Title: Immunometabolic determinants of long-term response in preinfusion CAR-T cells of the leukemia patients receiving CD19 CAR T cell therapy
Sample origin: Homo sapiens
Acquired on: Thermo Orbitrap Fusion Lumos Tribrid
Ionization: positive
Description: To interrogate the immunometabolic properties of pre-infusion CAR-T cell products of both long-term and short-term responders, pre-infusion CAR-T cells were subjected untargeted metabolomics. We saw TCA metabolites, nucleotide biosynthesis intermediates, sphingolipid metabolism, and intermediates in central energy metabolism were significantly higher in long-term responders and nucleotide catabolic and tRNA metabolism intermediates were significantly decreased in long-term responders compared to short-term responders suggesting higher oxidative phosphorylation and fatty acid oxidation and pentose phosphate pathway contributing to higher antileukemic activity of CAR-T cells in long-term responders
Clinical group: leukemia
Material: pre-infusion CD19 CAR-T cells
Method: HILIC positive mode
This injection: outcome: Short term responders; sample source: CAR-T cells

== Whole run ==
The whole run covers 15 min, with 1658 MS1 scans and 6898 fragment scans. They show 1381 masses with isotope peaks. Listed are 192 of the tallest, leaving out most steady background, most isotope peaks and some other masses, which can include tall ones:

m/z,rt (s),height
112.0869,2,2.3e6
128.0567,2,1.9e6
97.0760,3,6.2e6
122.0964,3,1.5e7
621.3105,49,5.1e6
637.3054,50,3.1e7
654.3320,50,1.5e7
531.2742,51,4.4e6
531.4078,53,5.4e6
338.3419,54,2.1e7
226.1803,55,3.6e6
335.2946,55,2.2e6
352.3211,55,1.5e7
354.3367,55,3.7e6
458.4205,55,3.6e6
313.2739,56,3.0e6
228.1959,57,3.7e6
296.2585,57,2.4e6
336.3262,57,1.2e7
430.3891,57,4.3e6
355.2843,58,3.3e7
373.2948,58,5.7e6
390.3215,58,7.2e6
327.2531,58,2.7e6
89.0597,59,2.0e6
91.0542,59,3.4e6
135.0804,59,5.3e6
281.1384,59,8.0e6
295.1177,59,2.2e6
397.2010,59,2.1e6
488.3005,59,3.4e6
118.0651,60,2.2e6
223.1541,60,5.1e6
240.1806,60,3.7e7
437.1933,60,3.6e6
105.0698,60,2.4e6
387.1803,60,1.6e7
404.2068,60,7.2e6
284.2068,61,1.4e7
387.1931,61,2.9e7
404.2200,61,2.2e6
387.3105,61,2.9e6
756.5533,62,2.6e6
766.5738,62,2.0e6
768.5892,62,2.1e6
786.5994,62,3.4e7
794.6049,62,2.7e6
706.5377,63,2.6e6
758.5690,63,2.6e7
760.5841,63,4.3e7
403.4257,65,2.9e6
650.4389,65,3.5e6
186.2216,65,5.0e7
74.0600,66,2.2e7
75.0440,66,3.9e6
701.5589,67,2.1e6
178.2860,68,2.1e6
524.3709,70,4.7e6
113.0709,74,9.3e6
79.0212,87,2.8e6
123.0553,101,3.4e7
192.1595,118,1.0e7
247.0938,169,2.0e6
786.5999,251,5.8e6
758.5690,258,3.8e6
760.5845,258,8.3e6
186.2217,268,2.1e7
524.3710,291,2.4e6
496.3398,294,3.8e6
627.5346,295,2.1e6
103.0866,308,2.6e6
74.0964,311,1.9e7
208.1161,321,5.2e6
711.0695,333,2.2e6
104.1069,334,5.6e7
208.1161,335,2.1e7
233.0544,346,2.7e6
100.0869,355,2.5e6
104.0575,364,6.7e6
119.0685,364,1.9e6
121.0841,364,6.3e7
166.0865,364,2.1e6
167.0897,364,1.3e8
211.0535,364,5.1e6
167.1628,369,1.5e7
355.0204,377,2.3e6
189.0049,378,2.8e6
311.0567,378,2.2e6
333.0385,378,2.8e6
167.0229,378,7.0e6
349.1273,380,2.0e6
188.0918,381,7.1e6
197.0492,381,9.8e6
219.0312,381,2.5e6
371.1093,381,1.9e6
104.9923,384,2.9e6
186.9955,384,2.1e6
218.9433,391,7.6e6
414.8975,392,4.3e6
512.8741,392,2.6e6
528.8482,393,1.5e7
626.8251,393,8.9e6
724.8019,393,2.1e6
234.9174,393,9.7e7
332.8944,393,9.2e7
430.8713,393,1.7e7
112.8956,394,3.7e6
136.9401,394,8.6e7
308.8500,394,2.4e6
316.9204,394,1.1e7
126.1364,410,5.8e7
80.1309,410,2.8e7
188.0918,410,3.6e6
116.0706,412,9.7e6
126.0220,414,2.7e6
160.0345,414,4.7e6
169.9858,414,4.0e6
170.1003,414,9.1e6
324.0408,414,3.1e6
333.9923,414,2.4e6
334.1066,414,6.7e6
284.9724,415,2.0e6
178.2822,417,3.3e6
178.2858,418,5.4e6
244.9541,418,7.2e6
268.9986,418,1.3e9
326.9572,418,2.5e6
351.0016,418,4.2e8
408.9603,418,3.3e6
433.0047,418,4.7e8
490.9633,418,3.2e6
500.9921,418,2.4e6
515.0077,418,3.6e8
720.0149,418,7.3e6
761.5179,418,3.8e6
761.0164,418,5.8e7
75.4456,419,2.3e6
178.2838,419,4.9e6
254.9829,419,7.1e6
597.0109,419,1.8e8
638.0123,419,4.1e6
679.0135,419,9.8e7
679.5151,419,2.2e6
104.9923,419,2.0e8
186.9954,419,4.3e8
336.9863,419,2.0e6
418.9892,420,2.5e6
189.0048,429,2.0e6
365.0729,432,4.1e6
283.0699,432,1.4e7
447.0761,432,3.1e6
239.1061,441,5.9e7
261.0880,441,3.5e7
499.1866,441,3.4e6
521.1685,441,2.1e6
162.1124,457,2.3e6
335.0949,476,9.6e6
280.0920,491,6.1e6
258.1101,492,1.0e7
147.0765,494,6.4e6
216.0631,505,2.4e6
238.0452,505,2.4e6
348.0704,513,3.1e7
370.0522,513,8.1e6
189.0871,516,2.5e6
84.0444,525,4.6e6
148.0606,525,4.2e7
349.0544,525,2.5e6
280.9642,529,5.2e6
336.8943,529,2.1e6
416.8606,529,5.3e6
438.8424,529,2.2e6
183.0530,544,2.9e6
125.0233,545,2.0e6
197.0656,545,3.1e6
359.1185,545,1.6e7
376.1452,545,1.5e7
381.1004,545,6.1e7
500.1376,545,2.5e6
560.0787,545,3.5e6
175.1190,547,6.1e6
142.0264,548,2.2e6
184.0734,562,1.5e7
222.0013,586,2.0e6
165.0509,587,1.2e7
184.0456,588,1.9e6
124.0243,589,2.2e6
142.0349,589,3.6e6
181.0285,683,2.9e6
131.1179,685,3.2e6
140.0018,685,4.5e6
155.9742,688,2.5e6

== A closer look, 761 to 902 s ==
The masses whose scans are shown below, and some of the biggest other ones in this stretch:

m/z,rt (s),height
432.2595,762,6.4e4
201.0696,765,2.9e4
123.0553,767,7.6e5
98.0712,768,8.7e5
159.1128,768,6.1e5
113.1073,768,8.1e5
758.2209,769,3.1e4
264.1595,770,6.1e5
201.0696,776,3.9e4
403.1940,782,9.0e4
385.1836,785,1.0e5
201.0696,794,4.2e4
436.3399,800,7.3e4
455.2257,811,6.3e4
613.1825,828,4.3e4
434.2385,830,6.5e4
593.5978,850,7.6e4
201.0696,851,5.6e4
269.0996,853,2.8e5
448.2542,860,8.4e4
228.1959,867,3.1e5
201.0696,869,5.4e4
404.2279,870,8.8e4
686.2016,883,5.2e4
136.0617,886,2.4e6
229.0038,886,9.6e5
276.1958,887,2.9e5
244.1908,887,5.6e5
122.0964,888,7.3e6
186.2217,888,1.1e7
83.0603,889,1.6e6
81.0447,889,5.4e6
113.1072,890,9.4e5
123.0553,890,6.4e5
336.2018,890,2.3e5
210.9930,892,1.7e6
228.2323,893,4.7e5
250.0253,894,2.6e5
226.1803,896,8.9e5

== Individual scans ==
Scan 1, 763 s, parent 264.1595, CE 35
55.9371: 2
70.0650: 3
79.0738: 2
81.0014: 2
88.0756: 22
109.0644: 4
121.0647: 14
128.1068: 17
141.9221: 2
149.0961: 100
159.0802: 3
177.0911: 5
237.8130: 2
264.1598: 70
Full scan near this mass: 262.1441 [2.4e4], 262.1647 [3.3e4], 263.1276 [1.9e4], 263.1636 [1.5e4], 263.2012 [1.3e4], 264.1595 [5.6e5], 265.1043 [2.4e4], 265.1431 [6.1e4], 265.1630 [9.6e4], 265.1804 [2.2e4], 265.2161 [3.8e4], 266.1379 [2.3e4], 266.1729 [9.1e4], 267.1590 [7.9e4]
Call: Composition C15H22NO3+; not identified further.
Annotated peaks:
88.0756: C4H10NO+
121.0647: C8H9O+
128.1068: C7H14NO+
149.0961: C10H13O+
177.0911: C11H13O2+ (loss of C4H9NO)
264.1598: C15H22NO3+ (precursor)

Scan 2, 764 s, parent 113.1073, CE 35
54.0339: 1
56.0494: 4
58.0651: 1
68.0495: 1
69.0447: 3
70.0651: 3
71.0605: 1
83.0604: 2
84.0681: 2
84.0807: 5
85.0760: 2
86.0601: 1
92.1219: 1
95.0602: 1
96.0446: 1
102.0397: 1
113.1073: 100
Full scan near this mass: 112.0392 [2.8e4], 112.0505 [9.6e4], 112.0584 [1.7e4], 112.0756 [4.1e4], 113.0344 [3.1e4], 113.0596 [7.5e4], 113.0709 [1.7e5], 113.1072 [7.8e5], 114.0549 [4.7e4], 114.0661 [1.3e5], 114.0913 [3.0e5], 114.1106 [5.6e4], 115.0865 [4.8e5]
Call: Composition C6H13N2+; not identified further.
Annotated peaks:
54.0339: C3H4N+ (loss of C3H9N)
56.0494: C3H6N+ (loss of C3H7N)
58.0651: C3H8N+ (loss of C3H5N)
68.0495: C4H6N+ (loss of C2H7N)
69.0447: C3H5N2+ (loss of C3H8)
70.0651: C4H8N+ (loss of C2H5N)
71.0605: C3H7N2+ (loss of C3H6)
83.0604: C4H7N2+ (loss of C2H6)
84.0807: C5H10N+ (loss of CH3N)
85.0760: C4H9N2+ (loss of C2H4)
113.1073: C6H13N2+ (precursor)

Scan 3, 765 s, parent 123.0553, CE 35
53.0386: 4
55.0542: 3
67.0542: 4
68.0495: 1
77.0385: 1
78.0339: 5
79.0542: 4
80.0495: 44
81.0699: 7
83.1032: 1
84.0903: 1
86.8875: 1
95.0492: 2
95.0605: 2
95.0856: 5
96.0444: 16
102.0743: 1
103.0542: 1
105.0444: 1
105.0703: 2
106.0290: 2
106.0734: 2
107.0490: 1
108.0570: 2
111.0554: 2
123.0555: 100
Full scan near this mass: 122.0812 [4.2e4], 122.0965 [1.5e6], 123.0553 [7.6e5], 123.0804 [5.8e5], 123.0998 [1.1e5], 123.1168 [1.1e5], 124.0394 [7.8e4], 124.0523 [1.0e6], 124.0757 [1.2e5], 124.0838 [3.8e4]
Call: C6H6N2O, [M+H]+: Nicotinamide or an isomer (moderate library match). NC(=O)c1cccnc1 Could also be Isonicotinamide (NC(=O)c1ccncc1).
Annotated peaks:
53.0386: C4H5+ (loss of C2H2N2O)
68.0495: C4H6N+ (loss of C2HNO)
78.0339: C5H4N+ (loss of CH3NO)
80.0495: C5H6N+ (loss of HNCO)
96.0444: C5H6NO+ (loss of HCN)
105.0444: C6H5N2+ (loss of H2O)
106.0290: C6H4NO+ (loss of NH3)
123.0555: C6H7N2O+ (precursor)

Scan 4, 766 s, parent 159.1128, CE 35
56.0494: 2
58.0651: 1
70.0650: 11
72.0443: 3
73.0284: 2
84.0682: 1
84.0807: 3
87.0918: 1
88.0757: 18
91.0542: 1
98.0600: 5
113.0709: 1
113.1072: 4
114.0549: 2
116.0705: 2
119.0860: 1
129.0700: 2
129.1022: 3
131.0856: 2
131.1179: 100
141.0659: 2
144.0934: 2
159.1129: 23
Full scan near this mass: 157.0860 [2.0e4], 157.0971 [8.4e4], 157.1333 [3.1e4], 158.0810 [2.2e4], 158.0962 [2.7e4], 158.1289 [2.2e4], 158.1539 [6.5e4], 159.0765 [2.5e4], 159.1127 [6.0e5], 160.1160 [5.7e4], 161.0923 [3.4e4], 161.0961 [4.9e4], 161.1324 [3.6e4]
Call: Composition C7H15N2O2+; not identified further.
Annotated peaks:
70.0650: C4H8N+ (loss of C3H7NO2)
88.0757: C4H10NO+ (loss of C3H5NO)
98.0600: C5H8NO+ (loss of C2H7NO)
131.1179: C6H15N2O+ (loss of CO)
159.1129: C7H15N2O2+ (precursor)

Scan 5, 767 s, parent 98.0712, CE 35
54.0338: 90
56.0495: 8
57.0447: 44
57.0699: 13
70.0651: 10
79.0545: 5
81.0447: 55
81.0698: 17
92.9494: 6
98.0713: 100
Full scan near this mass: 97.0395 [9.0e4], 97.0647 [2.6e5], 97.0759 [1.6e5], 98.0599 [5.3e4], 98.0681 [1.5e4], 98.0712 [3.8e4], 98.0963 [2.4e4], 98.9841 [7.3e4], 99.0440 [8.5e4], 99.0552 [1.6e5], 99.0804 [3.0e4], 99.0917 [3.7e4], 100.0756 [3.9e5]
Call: Composition C4H8N3+; not identified further.
Annotated peaks:
54.0338: C3H4N+ (loss of CH4N2)
56.0495: C3H6N+ (loss of CH2N2)
57.0447: C2H5N2+ (loss of C2H3N)
81.0447: C4H5N2+ (loss of NH3)
98.0713: C4H8N3+ (precursor)

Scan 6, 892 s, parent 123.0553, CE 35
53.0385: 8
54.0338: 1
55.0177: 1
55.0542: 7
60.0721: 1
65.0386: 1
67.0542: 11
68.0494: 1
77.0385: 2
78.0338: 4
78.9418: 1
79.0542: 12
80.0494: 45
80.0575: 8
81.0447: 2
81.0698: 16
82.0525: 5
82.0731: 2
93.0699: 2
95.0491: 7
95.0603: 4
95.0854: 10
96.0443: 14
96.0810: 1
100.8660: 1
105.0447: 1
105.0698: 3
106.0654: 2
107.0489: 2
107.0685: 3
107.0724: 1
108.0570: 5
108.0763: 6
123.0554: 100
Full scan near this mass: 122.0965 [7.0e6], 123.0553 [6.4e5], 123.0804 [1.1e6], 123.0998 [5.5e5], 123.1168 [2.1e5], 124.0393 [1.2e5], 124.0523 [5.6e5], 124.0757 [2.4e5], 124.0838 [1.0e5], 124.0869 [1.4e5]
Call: [M+H]+ of C6H6N2O; best candidate, uncertain: Nicotinamide, NC(=O)c1cccnc1. The spectrum may be mixed.
Candidates for C6H6N2O [M+H]+, with the chance of each:
Nicotinamide, NC(=O)c1cccnc1 51%
not listed 49%
Annotated peaks:
53.0385: C4H5+ (loss of C2H2N2O)
55.0542: C4H7+ (loss of C2N2O)
67.0542: C5H7+ (loss of CN2O)
78.0338: C5H4N+ (loss of CH3NO)
80.0494: C5H6N+ (loss of HNCO)
95.0603: C5H7N2+ (loss of CO)
96.0443: C5H6NO+ (loss of HCN)
123.0554: C6H7N2O+ (precursor)

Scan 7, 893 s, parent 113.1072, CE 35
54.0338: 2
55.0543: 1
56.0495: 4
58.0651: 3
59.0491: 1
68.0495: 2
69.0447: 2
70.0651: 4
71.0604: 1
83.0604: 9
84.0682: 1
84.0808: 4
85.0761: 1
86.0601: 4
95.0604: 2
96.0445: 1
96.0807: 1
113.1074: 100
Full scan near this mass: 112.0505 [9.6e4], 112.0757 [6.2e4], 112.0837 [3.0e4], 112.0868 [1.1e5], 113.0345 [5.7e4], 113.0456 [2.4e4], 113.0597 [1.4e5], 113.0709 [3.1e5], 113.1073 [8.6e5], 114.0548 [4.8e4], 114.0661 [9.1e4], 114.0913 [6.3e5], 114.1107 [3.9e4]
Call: [M+H]+ of C6H12N2; a weak lead is 1,4-Diazabicyclo[2.2.2]octane, C1CN2CCN1CC2 or something close to it.
Candidates for C6H12N2 [M+H]+, with the chance of each:
1,4-Diazabicyclo[2.2.2]octane, C1CN2CCN1CC2 40%
not listed 60%
Annotated peaks:
54.0338: C3H4N+ (loss of C3H9N)
55.0543: C4H7+ (loss of C2H6N2)
56.0495: C3H6N+ (loss of C3H7N)
58.0651: C3H8N+ (loss of C3H5N)
68.0495: C4H6N+ (loss of C2H7N)
69.0447: C3H5N2+ (loss of C3H8)
70.0651: C4H8N+ (loss of C2H5N)
71.0604: C3H7N2+ (loss of C3H6)
83.0604: C4H7N2+ (loss of C2H6)
84.0808: C5H10N+ (loss of CH3N)
85.0761: C4H9N2+ (loss of C2H4)
96.0807: C6H10N+ (loss of NH3)
113.1074: C6H13N2+ (precursor)

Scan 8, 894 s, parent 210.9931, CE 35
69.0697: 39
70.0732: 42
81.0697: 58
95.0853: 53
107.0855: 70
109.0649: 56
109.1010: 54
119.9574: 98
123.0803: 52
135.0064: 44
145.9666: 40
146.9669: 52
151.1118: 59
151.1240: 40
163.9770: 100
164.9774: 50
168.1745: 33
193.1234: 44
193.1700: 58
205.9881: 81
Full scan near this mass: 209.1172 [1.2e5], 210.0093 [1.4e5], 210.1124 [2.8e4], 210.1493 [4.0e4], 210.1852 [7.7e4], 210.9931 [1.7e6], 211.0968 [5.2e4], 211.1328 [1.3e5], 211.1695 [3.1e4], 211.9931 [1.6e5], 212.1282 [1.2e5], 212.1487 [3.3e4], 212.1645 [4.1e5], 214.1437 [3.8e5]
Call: Likely inorganic or metal-containing ion. A better scan would help confirm this.

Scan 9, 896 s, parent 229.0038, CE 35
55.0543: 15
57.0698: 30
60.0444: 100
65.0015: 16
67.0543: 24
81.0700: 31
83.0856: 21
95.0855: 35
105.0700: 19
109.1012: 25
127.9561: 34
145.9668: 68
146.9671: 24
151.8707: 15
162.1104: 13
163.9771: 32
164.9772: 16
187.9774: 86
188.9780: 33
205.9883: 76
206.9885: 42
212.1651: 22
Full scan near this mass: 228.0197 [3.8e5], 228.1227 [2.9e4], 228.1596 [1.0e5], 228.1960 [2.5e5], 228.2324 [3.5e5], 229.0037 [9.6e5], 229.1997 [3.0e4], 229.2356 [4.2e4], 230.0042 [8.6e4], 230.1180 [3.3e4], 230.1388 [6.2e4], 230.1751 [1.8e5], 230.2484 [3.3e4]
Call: Likely inorganic or metal-containing ion. A better scan would help confirm this.

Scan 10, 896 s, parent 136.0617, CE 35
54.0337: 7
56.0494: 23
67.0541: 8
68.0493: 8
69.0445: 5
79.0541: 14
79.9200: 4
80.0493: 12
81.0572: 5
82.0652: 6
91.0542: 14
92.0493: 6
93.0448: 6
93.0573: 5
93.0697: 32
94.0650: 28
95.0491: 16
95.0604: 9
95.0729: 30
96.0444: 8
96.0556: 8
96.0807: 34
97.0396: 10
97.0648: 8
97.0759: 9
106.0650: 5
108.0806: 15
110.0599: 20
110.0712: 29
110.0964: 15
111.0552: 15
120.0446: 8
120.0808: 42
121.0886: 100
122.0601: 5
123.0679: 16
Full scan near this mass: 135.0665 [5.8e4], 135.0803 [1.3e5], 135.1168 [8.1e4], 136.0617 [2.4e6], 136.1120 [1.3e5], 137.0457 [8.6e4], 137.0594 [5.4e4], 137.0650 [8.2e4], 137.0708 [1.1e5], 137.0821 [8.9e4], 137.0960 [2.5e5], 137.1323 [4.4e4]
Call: Composition C5H6N5+; not identified further. A better scan would help confirm this. Much of the strong signal is not assigned to this ion.

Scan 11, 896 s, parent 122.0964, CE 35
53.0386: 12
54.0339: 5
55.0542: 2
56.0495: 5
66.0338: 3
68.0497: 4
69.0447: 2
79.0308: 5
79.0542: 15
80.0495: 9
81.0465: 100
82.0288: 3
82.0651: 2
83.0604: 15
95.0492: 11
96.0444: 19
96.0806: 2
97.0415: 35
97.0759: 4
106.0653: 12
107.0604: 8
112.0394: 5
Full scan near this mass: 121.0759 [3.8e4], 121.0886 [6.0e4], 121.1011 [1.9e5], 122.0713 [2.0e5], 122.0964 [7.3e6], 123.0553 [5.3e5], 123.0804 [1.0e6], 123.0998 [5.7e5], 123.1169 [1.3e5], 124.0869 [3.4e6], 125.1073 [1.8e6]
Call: Composition C8H12N+; not identified further. A better scan would help confirm this. Much of the strong signal is not assigned to this ion.

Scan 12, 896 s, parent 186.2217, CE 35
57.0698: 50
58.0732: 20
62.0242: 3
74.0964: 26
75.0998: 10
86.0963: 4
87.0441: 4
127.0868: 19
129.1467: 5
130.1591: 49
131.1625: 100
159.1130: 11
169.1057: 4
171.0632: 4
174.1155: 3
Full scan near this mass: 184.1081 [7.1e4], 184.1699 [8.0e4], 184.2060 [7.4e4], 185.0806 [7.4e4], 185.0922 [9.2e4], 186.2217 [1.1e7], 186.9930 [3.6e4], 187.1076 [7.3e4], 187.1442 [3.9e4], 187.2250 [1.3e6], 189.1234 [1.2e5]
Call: Composition C12H28N+; not identified further. Much of the strong signal is not assigned to this ion.

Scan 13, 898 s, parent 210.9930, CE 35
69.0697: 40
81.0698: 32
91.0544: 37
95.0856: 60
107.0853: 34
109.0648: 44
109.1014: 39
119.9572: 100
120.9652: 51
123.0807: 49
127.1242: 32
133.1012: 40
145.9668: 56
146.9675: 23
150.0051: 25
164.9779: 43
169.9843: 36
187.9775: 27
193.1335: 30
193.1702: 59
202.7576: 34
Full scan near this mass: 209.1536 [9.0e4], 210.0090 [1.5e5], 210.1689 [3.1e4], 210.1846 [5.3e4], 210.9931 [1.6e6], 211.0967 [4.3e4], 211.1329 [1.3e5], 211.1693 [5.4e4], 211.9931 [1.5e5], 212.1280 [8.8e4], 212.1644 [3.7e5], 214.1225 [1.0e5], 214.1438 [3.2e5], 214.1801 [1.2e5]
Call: Likely inorganic or metal-containing ion. A better scan would help confirm this.

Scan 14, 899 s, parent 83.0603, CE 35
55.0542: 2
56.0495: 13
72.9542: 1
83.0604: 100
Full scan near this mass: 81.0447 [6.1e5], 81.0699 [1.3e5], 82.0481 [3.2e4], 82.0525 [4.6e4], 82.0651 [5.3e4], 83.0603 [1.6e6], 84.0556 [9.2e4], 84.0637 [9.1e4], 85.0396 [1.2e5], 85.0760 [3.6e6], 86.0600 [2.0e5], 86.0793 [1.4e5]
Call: Composition C4H7N2+; not identified further. Possibly formed in the source.
Annotated peaks:
56.0495: C3H6N+ (loss of HCN)
83.0604: C4H7N2+ (precursor)

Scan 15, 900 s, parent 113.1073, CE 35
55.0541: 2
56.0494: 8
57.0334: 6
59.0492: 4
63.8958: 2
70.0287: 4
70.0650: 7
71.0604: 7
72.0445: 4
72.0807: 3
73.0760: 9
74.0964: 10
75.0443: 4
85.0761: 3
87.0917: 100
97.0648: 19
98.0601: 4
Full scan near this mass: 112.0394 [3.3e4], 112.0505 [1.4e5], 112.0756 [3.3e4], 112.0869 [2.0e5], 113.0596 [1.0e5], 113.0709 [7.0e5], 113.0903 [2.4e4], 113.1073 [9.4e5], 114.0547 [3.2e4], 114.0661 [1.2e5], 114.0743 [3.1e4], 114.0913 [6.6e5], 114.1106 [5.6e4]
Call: Composition C6H13N2+; not identified further.
Annotated peaks:
56.0494: C3H6N+ (loss of C3H7N)
70.0650: C4H8N+ (loss of C2H5N)
71.0604: C3H7N2+ (loss of C3H6)
73.0760: C3H9N2+ (loss of C3H4)
74.0964: C4H12N+ (loss of C2HN)
87.0917: C4H11N2+ (loss of C2H2)

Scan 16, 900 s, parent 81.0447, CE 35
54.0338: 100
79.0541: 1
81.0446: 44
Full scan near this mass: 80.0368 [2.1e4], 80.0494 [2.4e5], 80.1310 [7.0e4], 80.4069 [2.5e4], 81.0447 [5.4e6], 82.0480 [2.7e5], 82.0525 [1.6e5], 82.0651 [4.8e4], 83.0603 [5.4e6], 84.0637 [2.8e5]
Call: C4H5N2+; most likely C4H4N2 as [M+H]+. No structure assigned.
Candidates, with the chance of each:
Pyrimidine, c1cncnc1 as [M+H]+ 18%
1H-imidazol-5-ylmethanol, OCc1cnc[nH]1 as [M+H-H2O]+ 7%
Pyrazine, c1cnccn1 as [M+H]+ 3%
not listed 72%
Annotated peaks:
54.0338: C3H4N+ (loss of HCN)
81.0446: C4H5N2+ (precursor)

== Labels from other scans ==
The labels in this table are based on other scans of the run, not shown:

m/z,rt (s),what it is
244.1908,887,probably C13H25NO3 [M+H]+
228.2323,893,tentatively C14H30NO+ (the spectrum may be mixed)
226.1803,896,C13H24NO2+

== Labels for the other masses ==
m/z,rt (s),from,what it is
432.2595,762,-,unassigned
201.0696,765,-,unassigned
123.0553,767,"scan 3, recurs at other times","tentatively Nicotinamide or an isomer, C6H6N2O [M+H]+ (perhaps background, or a peak's tail)"
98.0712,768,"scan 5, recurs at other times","C4H8N3+ (perhaps background, or a peak's tail)"
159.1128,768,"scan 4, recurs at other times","C7H15N2O2+ (perhaps background, or a peak's tail)"
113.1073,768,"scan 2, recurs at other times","C6H13N2+ (perhaps background, or a peak's tail)"
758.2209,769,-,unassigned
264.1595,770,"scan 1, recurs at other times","C15H22NO3+ (perhaps background, or a peak's tail)"
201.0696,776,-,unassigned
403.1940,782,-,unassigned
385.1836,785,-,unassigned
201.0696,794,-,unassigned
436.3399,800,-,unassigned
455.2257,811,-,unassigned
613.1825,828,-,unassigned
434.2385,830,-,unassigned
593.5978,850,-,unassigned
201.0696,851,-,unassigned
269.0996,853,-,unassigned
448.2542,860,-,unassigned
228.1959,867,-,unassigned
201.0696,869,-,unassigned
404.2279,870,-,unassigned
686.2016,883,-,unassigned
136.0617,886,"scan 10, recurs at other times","probably C5H6N5+ (the spectrum may be mixed) (perhaps background, or a peak's tail)"
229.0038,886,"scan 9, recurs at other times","probably an inorganic or metal-containing ion (perhaps background, or a peak's tail)"
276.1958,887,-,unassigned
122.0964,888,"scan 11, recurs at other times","probably C8H12N+ (the spectrum may be mixed) (perhaps background, or a peak's tail)"
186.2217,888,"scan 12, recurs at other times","probably C12H28N+ (the spectrum may be mixed) (perhaps background, or a peak's tail)"
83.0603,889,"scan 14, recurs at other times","C4H7N2+ (perhaps background, or a peak's tail)"
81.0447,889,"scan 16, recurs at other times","probably C4H4N2 [M+H]+ (perhaps background, or a peak's tail)"
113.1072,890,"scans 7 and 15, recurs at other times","tentatively 1,4-Diazabicyclo[2.2.2]octane or an isomer, C6H12N2 [M+H]+, usually a lab contaminant (perhaps background, or a peak's tail)"
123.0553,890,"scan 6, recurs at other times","tentatively Nicotinamide, C6H6N2O [M+H]+ (the spectrum may be mixed) (perhaps background, or a peak's tail)"
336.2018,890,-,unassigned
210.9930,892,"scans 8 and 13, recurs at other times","probably an inorganic or metal-containing ion (perhaps background, or a peak's tail)"
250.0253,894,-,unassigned